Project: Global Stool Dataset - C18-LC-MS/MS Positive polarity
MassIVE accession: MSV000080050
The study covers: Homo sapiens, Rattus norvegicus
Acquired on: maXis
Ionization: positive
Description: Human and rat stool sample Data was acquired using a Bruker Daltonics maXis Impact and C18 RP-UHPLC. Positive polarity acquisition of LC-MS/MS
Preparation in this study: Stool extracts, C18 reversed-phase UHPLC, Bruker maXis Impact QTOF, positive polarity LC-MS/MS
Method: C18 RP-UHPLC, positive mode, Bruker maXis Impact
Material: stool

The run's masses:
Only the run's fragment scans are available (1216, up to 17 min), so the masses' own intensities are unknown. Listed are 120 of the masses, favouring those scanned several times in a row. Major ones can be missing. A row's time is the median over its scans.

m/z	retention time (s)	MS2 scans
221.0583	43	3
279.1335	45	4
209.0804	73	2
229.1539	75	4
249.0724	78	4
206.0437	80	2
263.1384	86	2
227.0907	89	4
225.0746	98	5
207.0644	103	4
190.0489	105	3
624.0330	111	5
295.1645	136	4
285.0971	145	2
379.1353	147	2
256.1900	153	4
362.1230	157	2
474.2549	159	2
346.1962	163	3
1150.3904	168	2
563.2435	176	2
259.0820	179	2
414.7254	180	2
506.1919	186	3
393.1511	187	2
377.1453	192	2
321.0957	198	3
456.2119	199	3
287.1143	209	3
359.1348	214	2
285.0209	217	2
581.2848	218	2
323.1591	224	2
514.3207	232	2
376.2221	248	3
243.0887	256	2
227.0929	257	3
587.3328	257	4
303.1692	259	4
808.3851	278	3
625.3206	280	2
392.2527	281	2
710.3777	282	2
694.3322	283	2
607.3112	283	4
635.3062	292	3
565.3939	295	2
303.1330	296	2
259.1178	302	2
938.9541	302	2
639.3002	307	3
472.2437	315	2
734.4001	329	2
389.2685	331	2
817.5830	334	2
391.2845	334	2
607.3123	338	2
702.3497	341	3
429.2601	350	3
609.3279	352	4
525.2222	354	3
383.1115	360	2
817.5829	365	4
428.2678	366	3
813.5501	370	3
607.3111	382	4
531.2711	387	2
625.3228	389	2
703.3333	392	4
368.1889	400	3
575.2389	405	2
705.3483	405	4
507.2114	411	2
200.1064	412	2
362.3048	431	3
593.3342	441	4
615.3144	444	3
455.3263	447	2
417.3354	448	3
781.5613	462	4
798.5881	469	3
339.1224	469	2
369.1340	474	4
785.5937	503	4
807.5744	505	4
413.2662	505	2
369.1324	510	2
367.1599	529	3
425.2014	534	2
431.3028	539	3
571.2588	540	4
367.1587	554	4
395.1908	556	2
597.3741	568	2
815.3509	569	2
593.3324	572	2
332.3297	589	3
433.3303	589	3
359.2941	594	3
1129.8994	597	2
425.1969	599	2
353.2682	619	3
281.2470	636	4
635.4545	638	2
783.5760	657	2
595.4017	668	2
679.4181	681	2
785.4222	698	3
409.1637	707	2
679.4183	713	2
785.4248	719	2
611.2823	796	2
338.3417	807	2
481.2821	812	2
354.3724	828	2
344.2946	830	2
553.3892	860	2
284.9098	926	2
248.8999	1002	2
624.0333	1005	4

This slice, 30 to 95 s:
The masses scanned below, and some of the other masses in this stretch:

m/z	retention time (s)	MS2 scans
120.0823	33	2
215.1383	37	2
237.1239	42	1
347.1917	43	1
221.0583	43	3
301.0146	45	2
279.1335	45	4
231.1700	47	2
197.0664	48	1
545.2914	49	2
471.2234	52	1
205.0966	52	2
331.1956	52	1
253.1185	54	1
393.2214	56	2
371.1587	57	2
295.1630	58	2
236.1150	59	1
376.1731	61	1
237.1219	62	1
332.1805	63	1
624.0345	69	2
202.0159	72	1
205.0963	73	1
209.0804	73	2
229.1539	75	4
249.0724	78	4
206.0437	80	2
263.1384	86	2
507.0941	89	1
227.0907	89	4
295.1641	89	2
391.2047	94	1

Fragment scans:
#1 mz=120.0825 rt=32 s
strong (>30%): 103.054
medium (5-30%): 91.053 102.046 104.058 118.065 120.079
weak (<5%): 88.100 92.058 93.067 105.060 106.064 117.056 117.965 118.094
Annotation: Ion formula C8H10N+; adduct and structure open.
Peak formulas, by exact mass: m/z 120.079 C8H10N+ precursor; m/z 103.054 C8H7+ loss of NH3; m/z 102.046 C8H6+•; m/z 91.053 C7H7+ loss of CH3N

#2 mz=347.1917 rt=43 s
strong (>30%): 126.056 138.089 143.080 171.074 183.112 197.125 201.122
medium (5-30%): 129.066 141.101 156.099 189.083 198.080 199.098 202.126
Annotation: Best ion formula, uncertain: C14H27N4O6+.

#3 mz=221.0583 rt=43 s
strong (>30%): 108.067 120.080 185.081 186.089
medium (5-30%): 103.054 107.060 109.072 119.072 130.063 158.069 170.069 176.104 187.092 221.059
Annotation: C10H10ClN4+; most likely C10H9ClN4 as [M+H]+. No structure assigned.
Peak formulas, by exact mass: m/z 221.059 C10H10ClN4+ precursor; m/z 186.089 C10H10N4+•; m/z 185.081 C10H9N4+ loss of HCl; m/z 120.080 C8H10N+ loss of C2ClN3; m/z 119.072 C8H9N+•; m/z 108.067 C6H8N2+•; m/z 107.060 C6H7N2+ loss of C4H3ClN2; m/z 103.054 C8H7+ loss of C2H3ClN4

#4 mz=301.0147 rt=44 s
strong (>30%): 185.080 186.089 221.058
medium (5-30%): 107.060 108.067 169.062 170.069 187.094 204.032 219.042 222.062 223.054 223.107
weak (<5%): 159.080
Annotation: Neutral losses: SO3 to 221.058. No confident formula. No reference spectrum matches.

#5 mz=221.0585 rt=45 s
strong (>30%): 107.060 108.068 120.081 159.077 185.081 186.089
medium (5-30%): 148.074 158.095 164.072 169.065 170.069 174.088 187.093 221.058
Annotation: Best ion formula, uncertain: C10H10ClN4+.
Peak formulas, by exact mass: m/z 221.058 C10H10ClN4+ precursor; m/z 186.089 C10H10N4+•; m/z 185.081 C10H9N4+ loss of HCl; m/z 159.077 C9H9N3+•; m/z 148.074 C7H8N4+•; m/z 120.081 C8H10N+ loss of C2ClN3; m/z 108.068 C6H8N2+•; m/z 107.060 C6H7N2+ loss of C4H3ClN2
Chance of each structure for C10H9ClN4 [M+H]+: 4-N-(6-chloropyridazin-3-yl)benzene-1,4-diamine, Nc1ccc(Nc2ccc(Cl)nn2)cc1, p=11%; Nc1ccc(Nc2nccc(Cl)n2)cc1 (in silico), p=5%; other, p=84%

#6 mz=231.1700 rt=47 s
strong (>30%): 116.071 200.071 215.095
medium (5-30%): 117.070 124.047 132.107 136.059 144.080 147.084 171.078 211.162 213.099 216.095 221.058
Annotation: Best ion formula, uncertain: C11H23N2O3+. This scan alone may not settle the call. Some main peaks are unassigned, so the spectrum may be mixed.

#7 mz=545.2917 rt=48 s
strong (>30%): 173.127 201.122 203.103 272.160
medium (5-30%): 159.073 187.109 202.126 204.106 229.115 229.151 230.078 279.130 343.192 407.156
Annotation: C23H41N6O9+; most likely C23H40N6O9 as [M+H]+. No structure assigned. Likely class: Polypeptides. This scan alone may not settle the call.
Peak formulas, by exact mass: m/z 407.156 C20H25NO8+•; m/z 343.192 C10H27N6O7+; m/z 229.115 C8H15N5O3+•; m/z 203.103 C9H11N6+; m/z 201.122 C9H17N2O3+; m/z 187.109 C11H13N3+•; m/z 173.127 C8H17N2O2+
Chance of each structure for C23H40N6O9 [M+H]+: CC(NC(=O)C(NC(=O)C(N)C(C)O)C(C)C)C(=O)NC(C)C(=O)N1CCCC1C(=O)NC(CO)C(=O)O, p=37%; other, p=63%

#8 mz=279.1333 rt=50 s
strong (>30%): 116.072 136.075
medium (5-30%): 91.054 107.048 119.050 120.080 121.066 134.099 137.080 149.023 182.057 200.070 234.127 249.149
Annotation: C14H19N2O4+; most likely C14H18N2O4 as [M+H]+. No structure assigned. Likely class: Carboxylic acids and derivatives.
Peak formulas, by exact mass: m/z 200.070 C12H10NO2+; m/z 182.057 C9H10O4+•; m/z 149.023 C8H5O3+ loss of C6H14N2O; m/z 136.075 C8H10NO+ loss of C6H9NO3; m/z 120.080 C8H10N+ loss of C6H9NO4; m/z 107.048 C7H7O+ loss of C7H12N2O3; m/z 91.054 C7H7+ loss of C7H12N2O4

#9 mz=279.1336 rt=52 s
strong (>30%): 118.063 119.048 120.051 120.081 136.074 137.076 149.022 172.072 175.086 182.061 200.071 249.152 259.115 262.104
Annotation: Best ion formula, uncertain: C14H19N2O4+. This scan alone may not settle the call.

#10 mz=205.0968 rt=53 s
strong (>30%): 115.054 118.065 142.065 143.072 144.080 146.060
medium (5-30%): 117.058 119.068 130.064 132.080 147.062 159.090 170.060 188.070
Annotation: Neutral formula C11H12N2O2 ([M+H]+); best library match Tryptophan, SMILES NC(Cc1c[nH]c2ccccc12)C(=O)O. Isomers are not excluded. Belongs to Organoheterocyclic compounds / Indoles and derivatives.
Peak formulas, by exact mass: m/z 188.070 C11H10NO2+ loss of NH3; m/z 170.060 C11H8NO+ loss of H2O + NH3; m/z 159.090 C10H11N2+ tryptophan immonium; m/z 146.060 C9H8NO+ loss of C2H5NO; m/z 144.080 C10H10N+ loss of CH3NO2; m/z 143.072 C10H9N+•; m/z 142.065 C10H8N+ loss of CH5NO2; m/z 132.080 C9H10N+ loss of C2H3NO2; m/z 130.064 C9H8N+ indolylmethyl (quinolinium); m/z 118.065 C8H8N+ loss of C3H5NO2; m/z 117.058 C8H7N+•; m/z 115.054 C9H7+ loss of C2H6N2O2

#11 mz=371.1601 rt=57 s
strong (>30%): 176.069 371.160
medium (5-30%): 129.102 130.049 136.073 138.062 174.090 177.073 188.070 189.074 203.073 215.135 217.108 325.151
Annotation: Best ion formula, uncertain: C20H23N2O5+.
Peak formulas, by exact mass: m/z 371.160 C20H23N2O5+ precursor; m/z 217.108 C13H15NO2+•; m/z 188.070 C11H10NO2+ loss of C9H13NO3; m/z 176.069 C10H10NO2+ loss of C10H13NO3; m/z 174.090 C11H12NO+ loss of C9H11NO4; m/z 130.049 C5H8NO3+; m/z 129.102 C6H13N2O+

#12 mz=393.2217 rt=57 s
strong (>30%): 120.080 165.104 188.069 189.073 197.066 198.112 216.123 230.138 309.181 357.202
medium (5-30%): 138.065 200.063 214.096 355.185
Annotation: C17H33N2O8+; most likely C17H32N2O8 as [M+H]+. No structure assigned. Likely class: Carboxylic acids and derivatives. This scan alone may not settle the call.
Peak formulas, by exact mass: m/z 357.202 C17H29N2O6+ loss of 2 H2O; m/z 230.138 C11H20NO4+ loss of C6H13NO4; m/z 198.112 C10H16NO3+ loss of C7H17NO5; m/z 197.066 C9H11NO4+•; m/z 188.069 C11H10NO2+; m/z 120.080 C8H10N+

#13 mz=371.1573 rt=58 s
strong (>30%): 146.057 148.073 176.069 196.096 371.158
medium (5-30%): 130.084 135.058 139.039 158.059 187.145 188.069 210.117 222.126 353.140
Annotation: Fragments with one fitting formula: 139.039 C7H7O3+. No confident formula. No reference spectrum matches.

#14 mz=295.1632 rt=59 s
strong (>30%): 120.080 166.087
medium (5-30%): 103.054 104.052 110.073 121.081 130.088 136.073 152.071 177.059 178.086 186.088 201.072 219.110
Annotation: Best ion formula, uncertain: C15H23N2O4+. This scan alone may not settle the call.

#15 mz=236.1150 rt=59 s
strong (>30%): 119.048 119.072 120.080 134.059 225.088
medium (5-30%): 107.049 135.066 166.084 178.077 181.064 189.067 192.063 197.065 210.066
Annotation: Fragments with one fitting formula: 120.080 C8H10N+. Commonly read as 120.080 (phenylalanine immonium), though other structures fit. No confident formula. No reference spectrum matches.

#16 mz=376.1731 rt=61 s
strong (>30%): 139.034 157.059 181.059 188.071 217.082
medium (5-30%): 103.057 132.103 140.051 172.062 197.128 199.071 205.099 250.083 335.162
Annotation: Fragments with one fitting formula: 157.059 C6H9N2O3+. No confident formula. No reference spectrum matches.

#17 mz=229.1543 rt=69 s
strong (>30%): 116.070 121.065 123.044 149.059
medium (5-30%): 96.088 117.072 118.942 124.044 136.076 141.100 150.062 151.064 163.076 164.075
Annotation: Best ion formula, uncertain: C11H21N2O3+.

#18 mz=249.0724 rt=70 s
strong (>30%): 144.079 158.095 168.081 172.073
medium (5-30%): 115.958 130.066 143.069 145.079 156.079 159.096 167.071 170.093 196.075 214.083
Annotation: Fragments with one fitting formula: 143.069 C7H11O3+. No confident formula. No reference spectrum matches.

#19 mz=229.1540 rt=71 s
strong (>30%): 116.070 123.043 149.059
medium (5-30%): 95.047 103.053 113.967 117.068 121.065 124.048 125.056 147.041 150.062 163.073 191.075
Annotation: Best ion formula, uncertain: C11H21N2O3+. This scan alone may not settle the call. Some main peaks are unassigned, so the spectrum may be mixed.

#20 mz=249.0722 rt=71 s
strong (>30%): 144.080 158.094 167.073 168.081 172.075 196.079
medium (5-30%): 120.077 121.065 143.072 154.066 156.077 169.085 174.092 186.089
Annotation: Fragments with one fitting formula: 144.080 C10H10N+. No confident formula. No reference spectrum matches.

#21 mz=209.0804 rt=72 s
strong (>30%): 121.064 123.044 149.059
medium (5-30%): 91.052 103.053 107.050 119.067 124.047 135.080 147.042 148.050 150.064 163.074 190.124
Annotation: Ion formula C11H13O4+; adduct and structure open.
Peak formulas, by exact mass: m/z 163.074 C10H11O2+ loss of CH2O2; m/z 149.059 C9H9O2+ loss of C2H4O2; m/z 135.080 C9H11O+ loss of C2H2O3; m/z 123.044 C7H7O2+ loss of C4H6O2; m/z 121.064 C8H9O+ loss of C3H4O3; m/z 103.053 C8H7+ loss of C3H6O4

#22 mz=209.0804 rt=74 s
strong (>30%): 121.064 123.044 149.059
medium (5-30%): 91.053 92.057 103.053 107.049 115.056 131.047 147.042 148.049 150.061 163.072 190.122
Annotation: Ion formula C11H13O4+; adduct and structure open.
Peak formulas, by exact mass: m/z 149.059 C9H9O2+ loss of C2H4O2; m/z 123.044 C7H7O2+ loss of C4H6O2; m/z 121.064 C8H9O+ loss of C3H4O3; m/z 107.049 C7H7O+ loss of C4H6O3

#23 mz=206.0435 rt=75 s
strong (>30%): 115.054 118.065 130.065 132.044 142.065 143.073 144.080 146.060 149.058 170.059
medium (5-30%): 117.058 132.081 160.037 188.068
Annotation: Best ion formula, uncertain: C10H8NO4+. This scan alone may not settle the call.

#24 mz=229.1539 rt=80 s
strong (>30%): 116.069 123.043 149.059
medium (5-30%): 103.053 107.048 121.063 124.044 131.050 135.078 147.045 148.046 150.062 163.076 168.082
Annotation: Best ion formula, uncertain: C11H21N2O3+. This scan alone may not settle the call. Some main peaks are unassigned, so the spectrum may be mixed.

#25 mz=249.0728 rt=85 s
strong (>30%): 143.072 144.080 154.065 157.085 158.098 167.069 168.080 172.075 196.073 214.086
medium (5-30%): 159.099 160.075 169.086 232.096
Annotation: Ion formula C11H14NaO5+; adduct and structure open. Another ion of the same compound would help confirm this. Some main peaks are unassigned, so the spectrum may be mixed.

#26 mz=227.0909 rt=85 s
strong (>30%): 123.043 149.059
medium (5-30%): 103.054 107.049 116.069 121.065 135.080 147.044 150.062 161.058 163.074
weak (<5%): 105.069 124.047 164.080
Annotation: Ion formula C11H15O5+; adduct and structure open.
Peak formulas, by exact mass: m/z 163.074 C10H11O2+ loss of CH2O2 + H2O; m/z 161.058 C10H9O2+; m/z 149.059 C9H9O2+ loss of C2H6O3; m/z 147.044 C9H7O2+; m/z 135.080 C9H11O+ loss of C2H4O4; m/z 123.043 C7H7O2+ loss of C4H8O3; m/z 121.065 C8H9O+ loss of C3H6O4; m/z 107.049 C7H7O+ loss of C4H8O4; m/z 105.069 C8H9+ loss of C3H6O5; m/z 103.054 C8H7+ loss of C3H8O5
Chance of each structure for C11H14O5 [M+H]+: Genipin, COC(=O)C1=COC(O)C2C(CO)=CCC12, p=6%; chaetoglocin B, CC=C(CO)c1oc(=O)cc(OC)c1CO, p=4%; COC(=O)C12C=COC(O)C1C(CO)=CC2, p=4%; other, p=86%

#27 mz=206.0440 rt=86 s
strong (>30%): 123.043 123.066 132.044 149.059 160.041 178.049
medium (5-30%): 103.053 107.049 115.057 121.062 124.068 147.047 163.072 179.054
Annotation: C10H8NO4+; most likely C10H7NO4 as [M+H]+. No structure assigned.

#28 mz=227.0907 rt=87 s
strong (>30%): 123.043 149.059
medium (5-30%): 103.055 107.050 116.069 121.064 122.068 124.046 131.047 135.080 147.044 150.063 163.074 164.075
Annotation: C11H15O5+; most likely C11H14O5 as [M+H]+. No structure assigned.
Peak formulas, by exact mass: m/z 163.074 C10H11O2+ loss of CH2O2 + H2O; m/z 149.059 C9H9O2+ loss of C2H6O3; m/z 147.044 C9H7O2+; m/z 135.080 C9H11O+ loss of C2H4O4; m/z 123.043 C7H7O2+ loss of C4H8O3; m/z 121.064 C8H9O+ loss of C3H6O4

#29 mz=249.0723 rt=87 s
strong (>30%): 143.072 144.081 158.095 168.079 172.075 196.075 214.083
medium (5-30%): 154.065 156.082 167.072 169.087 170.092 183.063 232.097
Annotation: Fragments with one fitting formula: 170.092 C7H12N3O2+. No confident formula. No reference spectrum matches.

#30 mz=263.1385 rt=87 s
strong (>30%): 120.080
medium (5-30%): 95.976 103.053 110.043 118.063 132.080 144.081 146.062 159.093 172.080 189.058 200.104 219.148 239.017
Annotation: C14H19N2O3+; most likely C14H18N2O3 as [M+H]+. No structure assigned.

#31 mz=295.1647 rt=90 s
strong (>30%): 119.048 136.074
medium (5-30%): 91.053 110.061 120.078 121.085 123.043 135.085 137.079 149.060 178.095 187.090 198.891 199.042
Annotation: [M+H]+ of C15H22N2O4; a weak lead is H-Tyr-Leu-OH, CC(C)CC(NC(=O)C(N)Cc1ccc(O)cc1)C(=O)O or something close to it. Likely class: Carboxylic acids and derivatives.
Peak formulas, by exact mass: m/z 136.074 C8H10NO+ loss of C7H13NO3; m/z 123.043 C7H7O2+ loss of C8H16N2O2; m/z 121.085 C5H13O3+ loss of C10H10N2O; m/z 119.048 C8H7O+ loss of C7H16N2O3

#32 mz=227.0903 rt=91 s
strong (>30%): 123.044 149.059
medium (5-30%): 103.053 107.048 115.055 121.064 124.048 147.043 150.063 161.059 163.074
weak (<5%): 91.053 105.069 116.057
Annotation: Best ion formula, uncertain: C11H15O5+.
Peak formulas, by exact mass: m/z 163.074 C10H11O2+ loss of CH2O2 + H2O; m/z 161.059 C10H9O2+; m/z 149.059 C9H9O2+ loss of C2H6O3; m/z 147.043 C9H7O2+; m/z 123.044 C7H7O2+ loss of C4H8O3; m/z 121.064 C8H9O+ loss of C3H6O4; m/z 107.048 C7H7O+ loss of C4H8O4; m/z 103.053 C8H7+ loss of C3H8O5

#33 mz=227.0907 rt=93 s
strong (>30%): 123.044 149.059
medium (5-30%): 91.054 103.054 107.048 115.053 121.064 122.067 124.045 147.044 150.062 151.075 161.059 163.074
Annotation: C11H15O5+; most likely C11H14O5 as [M+H]+. No structure assigned.
Peak formulas, by exact mass: m/z 163.074 C10H11O2+ loss of CH2O2 + H2O; m/z 161.059 C10H9O2+; m/z 151.075 C9H11O2+ loss of C2H4O3; m/z 149.059 C9H9O2+ loss of C2H6O3; m/z 147.044 C9H7O2+; m/z 123.044 C7H7O2+ loss of C4H8O3; m/z 121.064 C8H9O+ loss of C3H6O4; m/z 115.053 C9H7+; m/z 103.054 C8H7+ loss of C3H8O5; m/z 91.054 C7H7+ loss of C4H8O5

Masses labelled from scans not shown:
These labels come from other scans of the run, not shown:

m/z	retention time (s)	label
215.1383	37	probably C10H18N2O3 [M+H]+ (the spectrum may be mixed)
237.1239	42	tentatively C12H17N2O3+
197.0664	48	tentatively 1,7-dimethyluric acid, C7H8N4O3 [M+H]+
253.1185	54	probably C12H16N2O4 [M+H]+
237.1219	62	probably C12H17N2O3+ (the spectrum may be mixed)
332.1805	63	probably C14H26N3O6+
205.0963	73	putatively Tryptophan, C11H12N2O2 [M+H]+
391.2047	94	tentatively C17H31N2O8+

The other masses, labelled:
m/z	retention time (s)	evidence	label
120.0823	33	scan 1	C8H10N+
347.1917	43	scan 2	tentatively C14H27N4O6+
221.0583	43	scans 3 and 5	probably C10H9ClN4 [M+H]+
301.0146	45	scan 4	no label
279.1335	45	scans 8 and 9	probably C14H18N2O4 [M+H]+
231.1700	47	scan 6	tentatively C11H23N2O3+ (the spectrum may be mixed)
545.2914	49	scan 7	probably C23H40N6O9 [M+H]+
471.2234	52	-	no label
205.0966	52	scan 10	putatively Tryptophan, C11H12N2O2 [M+H]+
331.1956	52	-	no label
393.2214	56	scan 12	probably C17H32N2O8 [M+H]+
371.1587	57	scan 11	tentatively C20H23N2O5+
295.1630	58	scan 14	tentatively C15H23N2O4+
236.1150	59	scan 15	no label
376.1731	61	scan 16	no label
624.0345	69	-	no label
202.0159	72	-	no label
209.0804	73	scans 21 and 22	C11H13O4+
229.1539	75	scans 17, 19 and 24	tentatively C11H21N2O3+
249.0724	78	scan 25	probably C11H14NaO5+ (the spectrum may be mixed)
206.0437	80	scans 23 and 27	probably C10H7NO4 [M+H]+
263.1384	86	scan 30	probably C14H18N2O3 [M+H]+
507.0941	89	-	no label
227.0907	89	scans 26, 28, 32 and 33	probably C11H14O5 [M+H]+
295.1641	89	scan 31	tentatively H-Tyr-Leu-OH or an isomer, C15H22N2O4 [M+H]+